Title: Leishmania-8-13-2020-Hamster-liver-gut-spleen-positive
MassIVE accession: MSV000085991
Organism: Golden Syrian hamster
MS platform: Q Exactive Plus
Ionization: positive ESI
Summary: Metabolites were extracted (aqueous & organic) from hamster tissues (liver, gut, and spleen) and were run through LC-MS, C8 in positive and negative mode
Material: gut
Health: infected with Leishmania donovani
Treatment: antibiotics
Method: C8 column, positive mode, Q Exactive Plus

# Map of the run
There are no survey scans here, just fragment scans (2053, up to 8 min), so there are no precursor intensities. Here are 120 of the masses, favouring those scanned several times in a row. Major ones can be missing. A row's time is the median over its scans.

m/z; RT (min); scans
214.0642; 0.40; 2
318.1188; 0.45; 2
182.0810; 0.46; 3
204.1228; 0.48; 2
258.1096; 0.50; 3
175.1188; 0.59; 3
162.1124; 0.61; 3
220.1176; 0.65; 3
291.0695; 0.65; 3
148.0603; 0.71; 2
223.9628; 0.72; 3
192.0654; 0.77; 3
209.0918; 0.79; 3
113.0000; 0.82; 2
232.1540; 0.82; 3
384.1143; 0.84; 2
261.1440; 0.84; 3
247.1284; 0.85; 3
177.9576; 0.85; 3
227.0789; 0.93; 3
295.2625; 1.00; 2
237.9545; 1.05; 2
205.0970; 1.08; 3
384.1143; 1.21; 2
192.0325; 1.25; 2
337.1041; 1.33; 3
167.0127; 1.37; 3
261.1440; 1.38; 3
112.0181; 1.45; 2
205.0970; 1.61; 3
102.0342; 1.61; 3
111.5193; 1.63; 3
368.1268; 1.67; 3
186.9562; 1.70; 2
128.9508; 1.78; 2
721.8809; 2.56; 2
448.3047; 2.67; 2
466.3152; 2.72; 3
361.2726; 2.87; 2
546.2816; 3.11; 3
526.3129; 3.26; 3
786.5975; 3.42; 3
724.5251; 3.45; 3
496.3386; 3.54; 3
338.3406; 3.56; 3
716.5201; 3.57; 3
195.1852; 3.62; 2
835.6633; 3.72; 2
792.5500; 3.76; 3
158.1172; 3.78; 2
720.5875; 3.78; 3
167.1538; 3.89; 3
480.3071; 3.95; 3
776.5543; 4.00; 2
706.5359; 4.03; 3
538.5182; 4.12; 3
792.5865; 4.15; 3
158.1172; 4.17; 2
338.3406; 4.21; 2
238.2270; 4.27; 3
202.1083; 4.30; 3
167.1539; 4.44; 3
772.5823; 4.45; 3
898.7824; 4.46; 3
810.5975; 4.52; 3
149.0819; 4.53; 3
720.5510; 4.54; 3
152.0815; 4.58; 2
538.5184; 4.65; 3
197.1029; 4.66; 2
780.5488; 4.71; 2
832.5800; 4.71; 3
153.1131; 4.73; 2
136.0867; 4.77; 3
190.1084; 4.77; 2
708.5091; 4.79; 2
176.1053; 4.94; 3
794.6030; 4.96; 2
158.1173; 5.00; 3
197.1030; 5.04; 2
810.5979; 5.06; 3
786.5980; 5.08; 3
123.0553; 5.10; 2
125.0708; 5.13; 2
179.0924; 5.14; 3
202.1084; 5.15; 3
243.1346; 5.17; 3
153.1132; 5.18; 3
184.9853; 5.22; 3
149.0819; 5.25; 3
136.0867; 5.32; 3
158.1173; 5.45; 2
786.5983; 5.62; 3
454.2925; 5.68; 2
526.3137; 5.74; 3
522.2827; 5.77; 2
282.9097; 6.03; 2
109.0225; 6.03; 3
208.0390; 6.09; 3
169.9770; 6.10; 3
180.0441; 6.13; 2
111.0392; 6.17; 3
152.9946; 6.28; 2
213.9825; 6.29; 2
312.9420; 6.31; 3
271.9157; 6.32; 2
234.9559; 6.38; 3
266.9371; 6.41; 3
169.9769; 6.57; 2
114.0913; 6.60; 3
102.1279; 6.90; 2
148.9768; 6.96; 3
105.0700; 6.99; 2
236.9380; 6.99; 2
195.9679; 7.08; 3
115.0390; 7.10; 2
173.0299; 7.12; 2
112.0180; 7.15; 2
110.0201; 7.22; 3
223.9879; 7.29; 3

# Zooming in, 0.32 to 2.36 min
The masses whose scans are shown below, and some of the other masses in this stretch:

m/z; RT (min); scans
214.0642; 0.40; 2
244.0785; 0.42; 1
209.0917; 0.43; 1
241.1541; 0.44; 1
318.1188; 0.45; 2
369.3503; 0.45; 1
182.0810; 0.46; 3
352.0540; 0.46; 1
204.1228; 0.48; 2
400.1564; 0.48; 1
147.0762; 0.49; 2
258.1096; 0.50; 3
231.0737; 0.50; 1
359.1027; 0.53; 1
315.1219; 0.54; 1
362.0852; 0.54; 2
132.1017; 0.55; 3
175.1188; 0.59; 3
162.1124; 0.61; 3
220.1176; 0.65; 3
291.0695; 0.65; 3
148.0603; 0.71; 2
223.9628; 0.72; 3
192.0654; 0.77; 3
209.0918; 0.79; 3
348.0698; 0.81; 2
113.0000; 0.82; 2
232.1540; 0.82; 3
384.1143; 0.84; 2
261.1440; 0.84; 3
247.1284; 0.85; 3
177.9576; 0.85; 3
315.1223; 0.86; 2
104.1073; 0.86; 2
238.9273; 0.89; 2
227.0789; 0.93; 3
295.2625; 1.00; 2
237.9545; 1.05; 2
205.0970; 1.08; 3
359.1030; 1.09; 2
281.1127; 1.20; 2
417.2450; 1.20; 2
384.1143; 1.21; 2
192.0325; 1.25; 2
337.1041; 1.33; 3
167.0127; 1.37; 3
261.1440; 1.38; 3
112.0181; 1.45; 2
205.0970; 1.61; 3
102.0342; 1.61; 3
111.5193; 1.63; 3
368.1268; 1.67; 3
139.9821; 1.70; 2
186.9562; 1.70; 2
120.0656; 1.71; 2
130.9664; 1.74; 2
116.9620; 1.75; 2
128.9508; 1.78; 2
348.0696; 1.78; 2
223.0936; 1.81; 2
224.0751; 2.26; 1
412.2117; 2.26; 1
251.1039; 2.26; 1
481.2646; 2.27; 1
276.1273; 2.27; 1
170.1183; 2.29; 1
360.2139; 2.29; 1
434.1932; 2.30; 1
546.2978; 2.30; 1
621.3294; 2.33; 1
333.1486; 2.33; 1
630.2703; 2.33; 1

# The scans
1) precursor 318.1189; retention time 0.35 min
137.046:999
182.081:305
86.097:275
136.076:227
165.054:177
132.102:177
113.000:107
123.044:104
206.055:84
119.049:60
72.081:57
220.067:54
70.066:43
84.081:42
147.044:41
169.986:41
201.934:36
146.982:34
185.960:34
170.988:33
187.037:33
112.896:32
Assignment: Small ions: 86.097 C5H12N+, 72.081 C4H10N+.

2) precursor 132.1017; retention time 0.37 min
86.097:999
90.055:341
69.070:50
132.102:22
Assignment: Tentatively Leucine, CC(C)CC(N)C(=O)O or a related isomer (C6H13NO2, [M+H]+). (p = 0.55). Likely class: Carboxylic acids and derivatives.
Peak assignments:
- m/z 69.070 C5H9+ (CH5NO2 lost)
- m/z 86.097 C5H12N+ (CH2O2 lost)
- m/z 90.055 C3H8NO2+ (C3H6 lost)
- m/z 132.102 precursor

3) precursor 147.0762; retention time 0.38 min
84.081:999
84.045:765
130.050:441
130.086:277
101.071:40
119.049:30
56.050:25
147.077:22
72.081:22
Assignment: The ion is C5H11N2O3+.

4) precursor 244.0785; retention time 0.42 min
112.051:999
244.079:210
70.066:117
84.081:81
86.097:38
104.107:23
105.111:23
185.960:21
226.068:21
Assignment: C8H15NNaO6+; most likely C8H15NO6 as [M+Na]+. No structure assigned. A better scan would help confirm this. (p = 0.92).
Ranked candidates for C8H15NO6 [M+Na]+:
- N-acetylglucosamine, CC(=O)NC1C(O)OC(CO)C(O)C1O, p=43%
- N-Acetyl-D-Mannosamine, CC(=O)NC(C=O)C(O)C(O)C(O)CO, p=7%
- CN(C=O)C1C(O)OC(CO)C(O)C1O, p=6%
- not listed, p=44%
Peak assignments:
- m/z 70.066 C4H8N+
- m/z 84.081 C5H10N+
- m/z 244.079 precursor

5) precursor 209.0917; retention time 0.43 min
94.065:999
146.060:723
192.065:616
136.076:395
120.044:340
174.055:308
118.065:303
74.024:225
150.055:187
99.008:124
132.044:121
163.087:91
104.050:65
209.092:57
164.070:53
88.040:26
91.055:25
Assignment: Neutral formula C10H12N2O3 ([M+H]+); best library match Kynurenine, SMILES Nc1ccccc1C(=O)CC(N)C(=O)O. Regioisomers cannot be ruled out by MS2. Belongs to Organic oxygen compounds / Organooxygen compounds.
Peak assignments:
- m/z 74.024 C2H4NO2+
- m/z 88.040 C3H6NO2+
- m/z 94.065 C6H8N+
- m/z 99.008 C4H3O3+
- m/z 104.050 C7H6N+
- m/z 118.065 C8H8N+ (C2H5NO3 lost)
- m/z 120.044 C7H6NO+ (C3H7NO2 lost)
- m/z 132.044 C8H6NO+ (C2H7NO2 lost)
- m/z 136.076 C8H10NO+ (C2H3NO2 lost)
- m/z 146.060 C9H8NO+ (CH5NO2 lost)
- m/z 150.055 C8H8NO2+ (C2H5NO lost)
- m/z 163.087 C9H11N2O+ (CH2O2 lost)
- m/z 164.070 C9H10NO2+ (CH3NO lost)
- m/z 174.055 C10H8NO2+ (H2O + NH3 lost)
- m/z 192.065 C10H10NO3+ (NH3 lost)
- m/z 209.092 precursor

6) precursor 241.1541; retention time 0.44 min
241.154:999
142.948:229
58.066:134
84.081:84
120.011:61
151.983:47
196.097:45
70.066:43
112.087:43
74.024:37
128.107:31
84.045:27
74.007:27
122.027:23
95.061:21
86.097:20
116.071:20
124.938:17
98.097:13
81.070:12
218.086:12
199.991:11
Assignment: Best ion formula, uncertain: C12H21N2O3+. This spectrum alone may not be enough to confirm it.

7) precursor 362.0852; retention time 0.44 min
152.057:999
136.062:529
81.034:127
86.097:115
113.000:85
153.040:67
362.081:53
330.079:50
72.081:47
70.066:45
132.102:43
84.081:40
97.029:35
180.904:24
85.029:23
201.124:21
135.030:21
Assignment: Best ion formula, uncertain: C11H17N5O7P+. (p = 0.57). Likely class: Purine nucleotides.
Peak assignments:
- m/z 70.066 C4H8N+
- m/z 72.081 C4H10N+
- m/z 81.034 C5H5O+
- m/z 84.081 C5H10N+
- m/z 86.097 C5H12N+
- m/z 113.000 CH6O4P+
- m/z 132.102 C6H14NO2+
- m/z 136.062 C5H6N5+

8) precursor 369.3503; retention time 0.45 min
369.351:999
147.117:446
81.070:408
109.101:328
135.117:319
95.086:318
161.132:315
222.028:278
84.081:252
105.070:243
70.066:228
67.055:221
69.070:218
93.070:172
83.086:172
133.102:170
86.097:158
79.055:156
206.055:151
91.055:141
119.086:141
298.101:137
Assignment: Small ions: 161.132 C12H17+, 147.117 C11H15+, 135.117 C10H15+, 133.102 C10H13+, 119.086 C9H11+, 109.101 C8H13+, 105.070 C8H9+, 95.086 C7H11+, 93.070 C7H9+, 91.055 C7H7+, 86.097 C5H12N+, 84.081 C5H10N+, 83.086 C6H11+, 81.070 C6H9+, 79.055 C6H7+, 70.066 C4H8N+, 69.070 C5H9+, 67.055 C5H7+.

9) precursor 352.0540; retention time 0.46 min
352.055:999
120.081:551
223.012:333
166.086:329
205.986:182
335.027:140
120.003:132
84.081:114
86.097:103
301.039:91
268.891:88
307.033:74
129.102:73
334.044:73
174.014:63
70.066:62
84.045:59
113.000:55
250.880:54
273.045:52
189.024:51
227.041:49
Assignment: Losses from the precursor: H2O to 334.044, CH3NO to 307.033, C5H7NO3 to 223.012. Small ions: 120.081 C8H10N+, 86.097 C5H12N+, 84.081 C5H10N+, 84.045 C4H6NO+, 70.066 C4H8N+. Formula candidates: C10H15N3O9P+ 0.32.

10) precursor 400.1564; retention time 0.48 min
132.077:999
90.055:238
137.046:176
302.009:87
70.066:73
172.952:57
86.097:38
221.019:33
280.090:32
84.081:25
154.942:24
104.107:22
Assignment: Small ions: 90.055 C3H8NO2+, 70.066 C4H8N+.

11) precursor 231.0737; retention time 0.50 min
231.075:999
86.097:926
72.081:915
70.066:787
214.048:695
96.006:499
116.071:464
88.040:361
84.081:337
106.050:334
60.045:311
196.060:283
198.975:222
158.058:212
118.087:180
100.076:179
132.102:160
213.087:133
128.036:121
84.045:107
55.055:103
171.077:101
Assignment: Appears at about the same time as scan 5, and the two masses fit one molecule, C10H12N2O3, as [M+H]+ there and [M+Na]+ here. The ion is then C10H12N2NaO3+.
Peak assignments:
- m/z 55.055 C4H7+
- m/z 60.045 C2H6NO+
- m/z 70.066 C4H8N+
- m/z 72.081 C4H10N+
- m/z 84.045 C4H6NO+
- m/z 84.081 C5H10N+
- m/z 88.040 C3H6NO2+
- m/z 96.006 C2H3NNaO2+
- m/z 100.076 C5H10NO+
- m/z 106.050 C3H8NO3+
- m/z 116.071 C5H10NO2+
- m/z 158.058 C8H9NNaO+ (C2H3NO2 lost)
- m/z 171.077 C7H11N2O3+ (C3HNa lost)
- m/z 214.048 C10H9NNaO3+ (NH3 lost)
- m/z 231.075 precursor

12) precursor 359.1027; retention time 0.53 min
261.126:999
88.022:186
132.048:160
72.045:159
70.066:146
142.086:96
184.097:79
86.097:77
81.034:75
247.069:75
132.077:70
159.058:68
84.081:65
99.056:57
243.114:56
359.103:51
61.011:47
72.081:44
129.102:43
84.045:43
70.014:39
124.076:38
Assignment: [M+H]+ of C11H23N2O7PS, probably Phosphopantetheine, CC(C)(COP(=O)(O)O)C(O)C(=O)NCCC(=O)NCCS. (p = 0.78).
Ranked candidates for C11H23N2O7PS [M+H]+:
- Phosphopantetheine, CC(C)(COP(=O)(O)O)C(O)C(=O)NCCC(=O)NCCS, p=78%
- not listed, p=22%
Peak assignments:
- m/z 61.011 C2H5S+
- m/z 70.066 C4H8N+
- m/z 72.045 C3H6NO+
- m/z 72.081 C4H10N+
- m/z 81.034 C5H5O+
- m/z 84.045 C4H6NO+
- m/z 84.081 C5H10N+
- m/z 86.097 C5H12N+
- m/z 88.022 C3H6NS+
- m/z 99.056 C4H7N2O+
- m/z 129.102 C6H13N2O+
- m/z 132.048 C5H10NOS+
- m/z 142.086 C7H12NO2+
- m/z 184.097 C9H14NO3+
- m/z 247.069 C5H16N2O7P+
- m/z 261.126 C11H21N2O3S+ (H3PO4 lost)
- m/z 359.103 precursor

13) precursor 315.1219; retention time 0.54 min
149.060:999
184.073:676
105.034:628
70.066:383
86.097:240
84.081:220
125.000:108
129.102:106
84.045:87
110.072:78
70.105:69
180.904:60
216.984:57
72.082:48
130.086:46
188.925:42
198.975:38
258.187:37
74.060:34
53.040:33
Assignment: Small ions: 110.072 C5H8N3+, 86.097 C5H12N+, 84.081 C5H10N+, 84.045 C4H6NO+, 70.066 C4H8N+.

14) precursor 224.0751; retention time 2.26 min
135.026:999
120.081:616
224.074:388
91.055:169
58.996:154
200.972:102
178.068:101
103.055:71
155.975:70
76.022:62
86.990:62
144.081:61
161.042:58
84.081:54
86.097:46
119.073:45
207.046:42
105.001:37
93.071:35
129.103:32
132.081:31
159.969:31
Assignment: C11H14NO2S+; most likely C11H13NO2S as [M+H]+. No structure assigned. (p = 0.87). Likely class: Carboxylic acids and derivatives.
Ranked candidates for C11H13NO2S [M+H]+:
- 2-(4-methylphenyl)-1,3-thiazolidine-4-carboxylic acid, Cc1ccc(C2NC(C(=O)O)CS2)cc1, p=20%
- 2-benzyl-1,3-thiazolidine-4-carboxylic acid, O=C(O)C1CSC(Cc2ccccc2)N1, p=6%
- not listed, p=74%
Peak assignments:
- m/z 58.996 C2H3S+
- m/z 76.022 C2H6NS+
- m/z 84.081 C5H10N+
- m/z 86.990 C3H3OS+
- m/z 91.055 C7H7+
- m/z 103.055 C8H7+
- m/z 120.081 C8H10N+
- m/z 135.026 C8H7S+ (C3H7NO2 lost)
- m/z 144.081 C10H10N+ (CH4O2S lost)
- m/z 161.042 C10H9S+ (CH5NO2 lost)
- m/z 178.068 C10H12NS+ (CH2O2 lost)
- m/z 224.074 precursor

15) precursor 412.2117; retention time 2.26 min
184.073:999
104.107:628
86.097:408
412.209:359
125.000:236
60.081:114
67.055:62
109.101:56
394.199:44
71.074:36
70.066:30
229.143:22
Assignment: A weak lead: LPC 9:1;O, C17H34NO8P, [M+H]+. (p = 0.76).
Peak assignments:
- m/z 60.081 C3H10N+
- m/z 67.055 C5H7+
- m/z 86.097 C5H12N+
- m/z 104.107 C5H14NO+
- m/z 109.101 C8H13+
- m/z 125.000 C2H6O4P+
- m/z 184.073 C5H15NO4P+
- m/z 394.199 C17H33NO7P+ (H2O lost)
- m/z 412.209 precursor

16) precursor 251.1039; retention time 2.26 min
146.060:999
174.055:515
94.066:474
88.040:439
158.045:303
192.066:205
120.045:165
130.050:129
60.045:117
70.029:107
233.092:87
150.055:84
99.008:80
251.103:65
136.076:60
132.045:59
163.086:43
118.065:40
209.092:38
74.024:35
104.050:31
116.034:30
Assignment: [M+H]+ of C12H14N2O4, probably 2-acetamido-4-(2-aminophenyl)-4-oxobutanoic acid, CC(=O)NC(CC(=O)c1ccccc1N)C(=O)O. (p = 0.88). Likely class: Organooxygen compounds.
Ranked candidates for C12H14N2O4 [M+H]+:
- 2-acetamido-4-(2-aminophenyl)-4-oxobutanoic acid, CC(=O)NC(CC(=O)c1ccccc1N)C(=O)O, p=88%
- not listed, p=12%
Peak assignments:
- m/z 60.045 C2H6NO+
- m/z 70.029 C3H4NO+
- m/z 88.040 C3H6NO2+
- m/z 94.066 C6H8N+
- m/z 99.008 C4H3O3+
- m/z 120.045 C7H6NO+
- m/z 130.050 C5H8NO3+
- m/z 132.045 C8H6NO+
- m/z 136.076 C8H10NO+
- m/z 146.060 C9H8NO+
- m/z 150.055 C8H8NO2+
- m/z 158.045 C6H8NO4+ (C6H7N lost)
- m/z 163.086 C9H11N2O+ (C3H4O3 lost)
- m/z 174.055 C10H8NO2+ (C2H7NO2 lost)
- m/z 192.066 C10H10NO3+ (C2H5NO lost)
- m/z 233.092 C12H13N2O3+ (H2O lost)
- m/z 251.103 precursor

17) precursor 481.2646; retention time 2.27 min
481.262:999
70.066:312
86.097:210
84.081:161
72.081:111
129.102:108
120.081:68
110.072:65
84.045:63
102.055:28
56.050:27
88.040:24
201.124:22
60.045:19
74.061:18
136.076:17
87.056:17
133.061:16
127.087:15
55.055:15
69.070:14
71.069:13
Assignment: Small ions: 120.081 C8H10N+, 102.055 C4H8NO2+, 88.040 C3H6NO2+, 87.056 C3H7N2O+, 86.097 C5H12N+, 84.081 C5H10N+, 84.045 C4H6NO+, 74.061 C3H8NO+, 72.081 C4H10N+, 70.066 C4H8N+, 60.045 C2H6NO+, 56.050 C3H6N+. Formula candidates: C23H37N4O7+ 0.15.

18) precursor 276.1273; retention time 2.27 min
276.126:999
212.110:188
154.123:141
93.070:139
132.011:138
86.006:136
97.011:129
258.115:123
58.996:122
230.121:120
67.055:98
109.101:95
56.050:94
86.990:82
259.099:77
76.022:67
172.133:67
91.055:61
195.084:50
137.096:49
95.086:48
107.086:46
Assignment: [M+H]+ of C12H21NO4S; best candidate, uncertain: 2-(7-carboxyheptyl)-1,3-thiazolidine-4-carboxylic acid, O=C(O)CCCCCCCC1NC(C(=O)O)CS1. (p = 0.68). Likely class: Carboxylic acids and derivatives.
Ranked candidates for C12H21NO4S [M+H]+:
- 2-(7-carboxyheptyl)-1,3-thiazolidine-4-carboxylic acid, O=C(O)CCCCCCCC1NC(C(=O)O)CS1, p=68%
- not listed, p=32%
Peak assignments:
- m/z 56.050 C3H6N+
- m/z 58.996 C2H3S+
- m/z 67.055 C5H7+
- m/z 76.022 C2H6NS+
- m/z 86.006 C3H4NS+
- m/z 86.990 C3H3OS+
- m/z 91.055 C7H7+
- m/z 93.070 C7H9+
- m/z 95.086 C7H11+
- m/z 97.011 C5H5S+
- m/z 107.086 C8H11+
- m/z 109.101 C8H13+
- m/z 132.011 C4H6NO2S+
- m/z 137.096 C9H13O+
- m/z 154.123 C9H16NO+
- m/z 172.133 C9H18NO2+
- m/z 195.084 C11H15OS+
- m/z 212.110 C11H18NOS+ (CH2O2 + H2O lost)
- m/z 230.121 C11H20NO2S+ (CH2O2 lost)
- m/z 258.115 C12H20NO3S+ (H2O lost)
- m/z 259.099 C12H19O4S+ (NH3 lost)
- m/z 276.126 precursor

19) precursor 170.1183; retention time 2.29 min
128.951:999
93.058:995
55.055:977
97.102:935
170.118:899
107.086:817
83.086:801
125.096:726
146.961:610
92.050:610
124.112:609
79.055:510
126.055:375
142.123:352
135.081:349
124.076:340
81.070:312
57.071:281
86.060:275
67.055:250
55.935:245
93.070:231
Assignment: The ion is C9H16NO2+. (p = 0.99).
Peak assignments:
- m/z 55.055 C4H7+
- m/z 57.071 C4H9+
- m/z 67.055 C5H7+
- m/z 79.055 C6H7+ (C3H9NO2 lost)
- m/z 81.070 C6H9+ (C3H7NO2 lost)
- m/z 83.086 C6H11+ (C3H5NO2 lost)
- m/z 86.060 C4H8NO+ (C5H8O lost)
- m/z 92.050 C6H6N+
- m/z 93.058 C6H7N+•
- m/z 93.070 C7H9+ (C2H7NO2 lost)
- m/z 97.102 C7H13+ (C2H3NO2 lost)
- m/z 107.086 C8H11+ (CH5NO2 lost)
- m/z 124.076 C7H10NO+ (C2H6O lost)
- m/z 124.112 C8H14N+ (CH2O2 lost)
- m/z 125.096 C8H13O+ (CH3NO lost)
- m/z 126.055 C6H8NO2+ (C3H8 lost)
- m/z 135.081 C9H11O+ (H2O + NH3 lost)
- m/z 142.123 C8H16NO+ (CO lost)
- m/z 170.118 precursor

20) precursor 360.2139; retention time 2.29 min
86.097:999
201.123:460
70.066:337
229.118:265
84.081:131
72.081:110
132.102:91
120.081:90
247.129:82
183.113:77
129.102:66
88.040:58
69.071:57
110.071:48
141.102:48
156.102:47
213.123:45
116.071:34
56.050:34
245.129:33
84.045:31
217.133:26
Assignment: C16H30N3O6+; most likely C16H29N3O6 as [M+H]+. No structure assigned. (p = 0.98).
Ranked candidates for C16H29N3O6 [M+H]+:
- Ile-Asp-Ile, CCC(C)C(N)C(=O)NC(CC(=O)O)C(=O)NC(C(=O)O)C(C)CC, p=13%
- Leu-Asp-Ile, CCC(C)C(NC(=O)C(CC(=O)O)NC(=O)C(N)CC(C)C)C(=O)O, p=8%
- Ile-Asp-Leu, CCC(C)C(N)C(=O)NC(CC(=O)O)C(=O)NC(CC(C)C)C(=O)O, p=6%
- Leu-Asp-Leu, CC(C)CC(N)C(=O)NC(CC(=O)O)C(=O)NC(CC(C)C)C(=O)O, p=6%
- not listed, p=67%
Peak assignments:
- m/z 69.071 C5H9+
- m/z 70.066 C4H8N+
- m/z 72.081 C4H10N+
- m/z 84.081 C5H10N+
- m/z 86.097 C5H12N+
- m/z 88.040 C3H6NO2+
- m/z 110.071 C5H8N3+
- m/z 120.081 C8H10N+
- m/z 129.102 C6H13N2O+
- m/z 132.102 C6H14NO2+
- m/z 141.102 C7H13N2O+
- m/z 156.102 C8H14NO2+
- m/z 183.113 C9H15N2O2+
- m/z 201.123 C9H17N2O3+
- m/z 213.123 C10H17N2O3+
- m/z 229.118 C10H17N2O4+
- m/z 247.129 C10H19N2O5+

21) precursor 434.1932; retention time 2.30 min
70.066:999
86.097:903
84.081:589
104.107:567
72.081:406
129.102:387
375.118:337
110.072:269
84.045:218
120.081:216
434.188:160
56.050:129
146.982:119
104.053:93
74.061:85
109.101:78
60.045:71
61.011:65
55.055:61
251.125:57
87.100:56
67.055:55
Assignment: Comes out with scan 15, and the two masses fit one molecule, C17H34NO8P, as [M+H]+ there and [M+Na]+ here. Without that clue: C18H32N3O7S+; most likely C18H31N3O7S as [M+H]+. No structure assigned. (p = 0.85). Likely class: Carboxylic acids and derivatives. A better scan would help confirm this.
Ranked candidates for C18H31N3O7S [M+H]+:
- CCCCCC(CC=O)SCC(NC(=O)CCC(N)C(=O)O)C(=O)NCC(=O)O, p=31%
- not listed, p=69%
Peak assignments:
- m/z 55.055 C4H7+
- m/z 56.050 C3H6N+
- m/z 60.045 C2H6NO+
- m/z 61.011 C2H5S+
- m/z 67.055 C5H7+
- m/z 70.066 C4H8N+
- m/z 72.081 C4H10N+
- m/z 74.061 C3H8NO+
- m/z 84.045 C4H6NO+
- m/z 84.081 C5H10N+
- m/z 86.097 C5H12N+
- m/z 104.053 C4H10NS+
- m/z 104.107 C5H14NO+
- m/z 109.101 C8H13+
- m/z 110.072 C5H8N3+
- m/z 120.081 C8H10N+
- m/z 129.102 C6H13N2O+
- m/z 251.125 C9H19N2O6+

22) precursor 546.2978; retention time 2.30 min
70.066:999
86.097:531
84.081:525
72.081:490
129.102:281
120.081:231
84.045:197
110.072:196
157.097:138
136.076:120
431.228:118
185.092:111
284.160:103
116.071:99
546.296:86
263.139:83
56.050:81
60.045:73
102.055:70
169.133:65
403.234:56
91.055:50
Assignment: Small ions: 120.081 C8H10N+, 116.071 C5H10NO2+, 110.072 C5H8N3+, 102.055 C4H8NO2+, 91.055 C7H7+, 86.097 C5H12N+, 84.081 C5H10N+, 84.045 C4H6NO+, 72.081 C4H10N+, 70.066 C4H8N+, 60.045 C2H6NO+, 56.050 C3H6N+.

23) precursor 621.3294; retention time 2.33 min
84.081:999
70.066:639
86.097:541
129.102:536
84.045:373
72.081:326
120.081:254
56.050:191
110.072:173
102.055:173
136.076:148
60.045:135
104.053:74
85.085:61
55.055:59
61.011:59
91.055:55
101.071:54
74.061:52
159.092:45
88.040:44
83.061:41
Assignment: Small ions: 120.081 C8H10N+, 102.055 C4H8NO2+, 101.071 C4H9N2O+, 91.055 C7H7+, 86.097 C5H12N+, 84.081 C5H10N+, 84.045 C4H6NO+, 74.061 C3H8NO+, 72.081 C4H10N+, 70.066 C4H8N+, 60.045 C2H6NO+, 56.050 C3H6N+, 55.055 C4H7+.

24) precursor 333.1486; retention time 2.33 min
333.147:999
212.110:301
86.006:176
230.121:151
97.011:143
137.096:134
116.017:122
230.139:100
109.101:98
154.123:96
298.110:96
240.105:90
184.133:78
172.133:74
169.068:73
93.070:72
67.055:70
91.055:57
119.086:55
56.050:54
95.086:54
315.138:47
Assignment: C14H25N2O5S+; most likely C14H24N2O5S as [M+H]+. No structure assigned. (p = 0.88). Likely class: Carboxylic acids and derivatives.
Ranked candidates for C14H24N2O5S [M+H]+:
- O=C(O)CCCCCCCC1NC(C(=O)NCC(=O)O)CS1 (in silico), p=17%
- not listed, p=83%
Peak assignments:
- m/z 56.050 C3H6N+
- m/z 67.055 C5H7+
- m/z 86.006 C3H4NS+
- m/z 91.055 C7H7+
- m/z 93.070 C7H9+
- m/z 95.086 C7H11+
- m/z 97.011 C5H5S+
- m/z 109.101 C8H13+
- m/z 116.017 C4H6NOS+
- m/z 119.086 C9H11+
- m/z 137.096 C9H13O+
- m/z 154.123 C9H16NO+
- m/z 169.068 C9H13OS+
- m/z 172.133 C9H18NO2+
- m/z 184.133 C10H18NO2+
- m/z 212.110 C11H18NOS+
- m/z 230.121 C11H20NO2S+
- m/z 230.139 C11H20NO4+
- m/z 240.105 C12H18NO2S+ (C2H7NO3 lost)
- m/z 298.110 C14H20NO4S+ (H2O + NH3 lost)
- m/z 315.138 C14H23N2O4S+ (H2O lost)
- m/z 333.147 precursor

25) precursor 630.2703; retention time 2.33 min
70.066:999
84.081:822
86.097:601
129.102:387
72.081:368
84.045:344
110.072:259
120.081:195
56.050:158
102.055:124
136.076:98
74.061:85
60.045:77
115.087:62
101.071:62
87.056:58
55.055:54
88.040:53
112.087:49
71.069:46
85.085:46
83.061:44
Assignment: Small ions: 120.081 C8H10N+, 115.087 C5H11N2O+, 102.055 C4H8NO2+, 101.071 C4H9N2O+, 88.040 C3H6NO2+, 87.056 C3H7N2O+, 86.097 C5H12N+, 84.081 C5H10N+, 84.045 C4H6NO+, 74.061 C3H8NO+, 72.081 C4H10N+, 70.066 C4H8N+, 60.045 C2H6NO+, 56.050 C3H6N+, 55.055 C4H7+. Formula candidates: C24H44N3O16+ 0.42.

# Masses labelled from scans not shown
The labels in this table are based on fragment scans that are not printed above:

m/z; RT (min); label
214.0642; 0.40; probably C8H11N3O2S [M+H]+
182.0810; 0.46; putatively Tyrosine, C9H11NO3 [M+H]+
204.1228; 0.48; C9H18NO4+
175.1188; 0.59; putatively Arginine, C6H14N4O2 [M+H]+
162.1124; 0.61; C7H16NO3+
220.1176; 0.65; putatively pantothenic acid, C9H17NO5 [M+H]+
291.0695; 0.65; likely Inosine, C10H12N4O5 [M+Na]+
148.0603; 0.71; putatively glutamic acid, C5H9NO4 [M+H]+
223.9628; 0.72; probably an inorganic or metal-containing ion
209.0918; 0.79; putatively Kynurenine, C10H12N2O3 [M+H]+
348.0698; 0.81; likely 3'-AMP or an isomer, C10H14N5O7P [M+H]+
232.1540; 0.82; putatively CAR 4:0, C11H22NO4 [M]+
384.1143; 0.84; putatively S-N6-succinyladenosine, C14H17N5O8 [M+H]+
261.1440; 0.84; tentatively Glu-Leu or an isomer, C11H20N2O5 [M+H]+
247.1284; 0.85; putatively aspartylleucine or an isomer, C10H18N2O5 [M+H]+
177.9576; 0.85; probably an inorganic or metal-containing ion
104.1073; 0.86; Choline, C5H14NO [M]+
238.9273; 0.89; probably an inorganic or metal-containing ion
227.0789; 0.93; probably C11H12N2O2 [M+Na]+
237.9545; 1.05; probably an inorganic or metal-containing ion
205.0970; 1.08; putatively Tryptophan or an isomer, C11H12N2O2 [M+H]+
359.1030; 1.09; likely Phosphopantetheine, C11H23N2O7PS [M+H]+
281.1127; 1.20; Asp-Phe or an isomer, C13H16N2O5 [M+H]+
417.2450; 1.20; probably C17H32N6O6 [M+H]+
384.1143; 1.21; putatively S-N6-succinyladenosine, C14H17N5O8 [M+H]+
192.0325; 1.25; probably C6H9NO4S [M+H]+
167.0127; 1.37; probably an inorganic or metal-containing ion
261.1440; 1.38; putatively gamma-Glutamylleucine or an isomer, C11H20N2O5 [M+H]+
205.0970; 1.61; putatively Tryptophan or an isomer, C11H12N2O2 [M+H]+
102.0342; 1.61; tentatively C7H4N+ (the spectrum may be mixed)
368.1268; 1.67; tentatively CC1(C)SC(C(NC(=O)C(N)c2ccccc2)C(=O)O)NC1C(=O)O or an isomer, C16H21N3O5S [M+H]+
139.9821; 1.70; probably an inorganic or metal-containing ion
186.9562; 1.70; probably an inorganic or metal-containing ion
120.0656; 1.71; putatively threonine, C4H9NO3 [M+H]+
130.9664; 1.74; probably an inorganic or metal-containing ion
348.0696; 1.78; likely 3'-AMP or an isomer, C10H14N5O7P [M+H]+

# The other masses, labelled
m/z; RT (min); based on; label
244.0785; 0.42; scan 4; probably C8H15NO6 [M+Na]+
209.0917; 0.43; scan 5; putatively Kynurenine, C10H12N2O3 [M+H]+
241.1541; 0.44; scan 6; tentatively C12H21N2O3+
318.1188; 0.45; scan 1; unknown
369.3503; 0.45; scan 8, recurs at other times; unknown (perhaps background, or a peak's tail)
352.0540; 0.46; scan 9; unknown
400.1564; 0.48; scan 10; unknown
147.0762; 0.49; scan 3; probably C5H11N2O3+
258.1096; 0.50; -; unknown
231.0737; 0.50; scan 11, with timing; probably [M+Na]+ of the molecule that gives 209.0917 (putatively Kynurenine)
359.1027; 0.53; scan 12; likely Phosphopantetheine, C11H23N2O7PS [M+H]+
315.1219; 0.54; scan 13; unknown
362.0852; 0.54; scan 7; tentatively C11H17N5O7P+
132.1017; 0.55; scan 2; tentatively Leucine or an isomer, C6H13NO2 [M+H]+
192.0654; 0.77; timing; probably [M+H-NH3]+ of the molecule that gives 209.0918 (putatively Kynurenine)
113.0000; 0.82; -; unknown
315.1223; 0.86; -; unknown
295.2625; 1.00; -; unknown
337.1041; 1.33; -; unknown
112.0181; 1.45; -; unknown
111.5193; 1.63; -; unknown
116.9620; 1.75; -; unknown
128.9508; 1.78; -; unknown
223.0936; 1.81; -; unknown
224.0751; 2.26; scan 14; probably C11H13NO2S [M+H]+
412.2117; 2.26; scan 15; tentatively LPC 9:1;O, C17H34NO8P [M+H]+
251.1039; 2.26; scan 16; likely 2-acetamido-4-(2-aminophenyl)-4-oxobutanoic acid, C12H14N2O4 [M+H]+
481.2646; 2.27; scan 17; unknown
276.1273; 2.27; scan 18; tentatively 2-(7-carboxyheptyl)-1,3-thiazolidine-4-carboxylic acid, C12H21NO4S [M+H]+
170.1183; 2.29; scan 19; C9H16NO2+
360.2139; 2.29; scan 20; probably C16H29N3O6 [M+H]+
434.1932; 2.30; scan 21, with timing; probably C18H31N3O7S [M+H]+, though it may just be [M+Na]+ of the molecule that gives 412.2117 (tentatively LPC 9:1;O)
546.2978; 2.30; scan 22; unknown
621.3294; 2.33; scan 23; unknown
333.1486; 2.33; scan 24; probably C14H24N2O5S [M+H]+
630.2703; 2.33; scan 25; unknown

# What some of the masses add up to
- At 0.43 min, 2 masses probably come from one molecule, putatively Kynurenine (C10H12N2O3): 209.0917 [M+H]+ and 231.0737 [M+Na]+.
- At 0.79 min, 2 masses probably come from one molecule, putatively Kynurenine (C10H12N2O3): 209.0918 [M+H]+ and 192.0654 [M+H-NH3]+.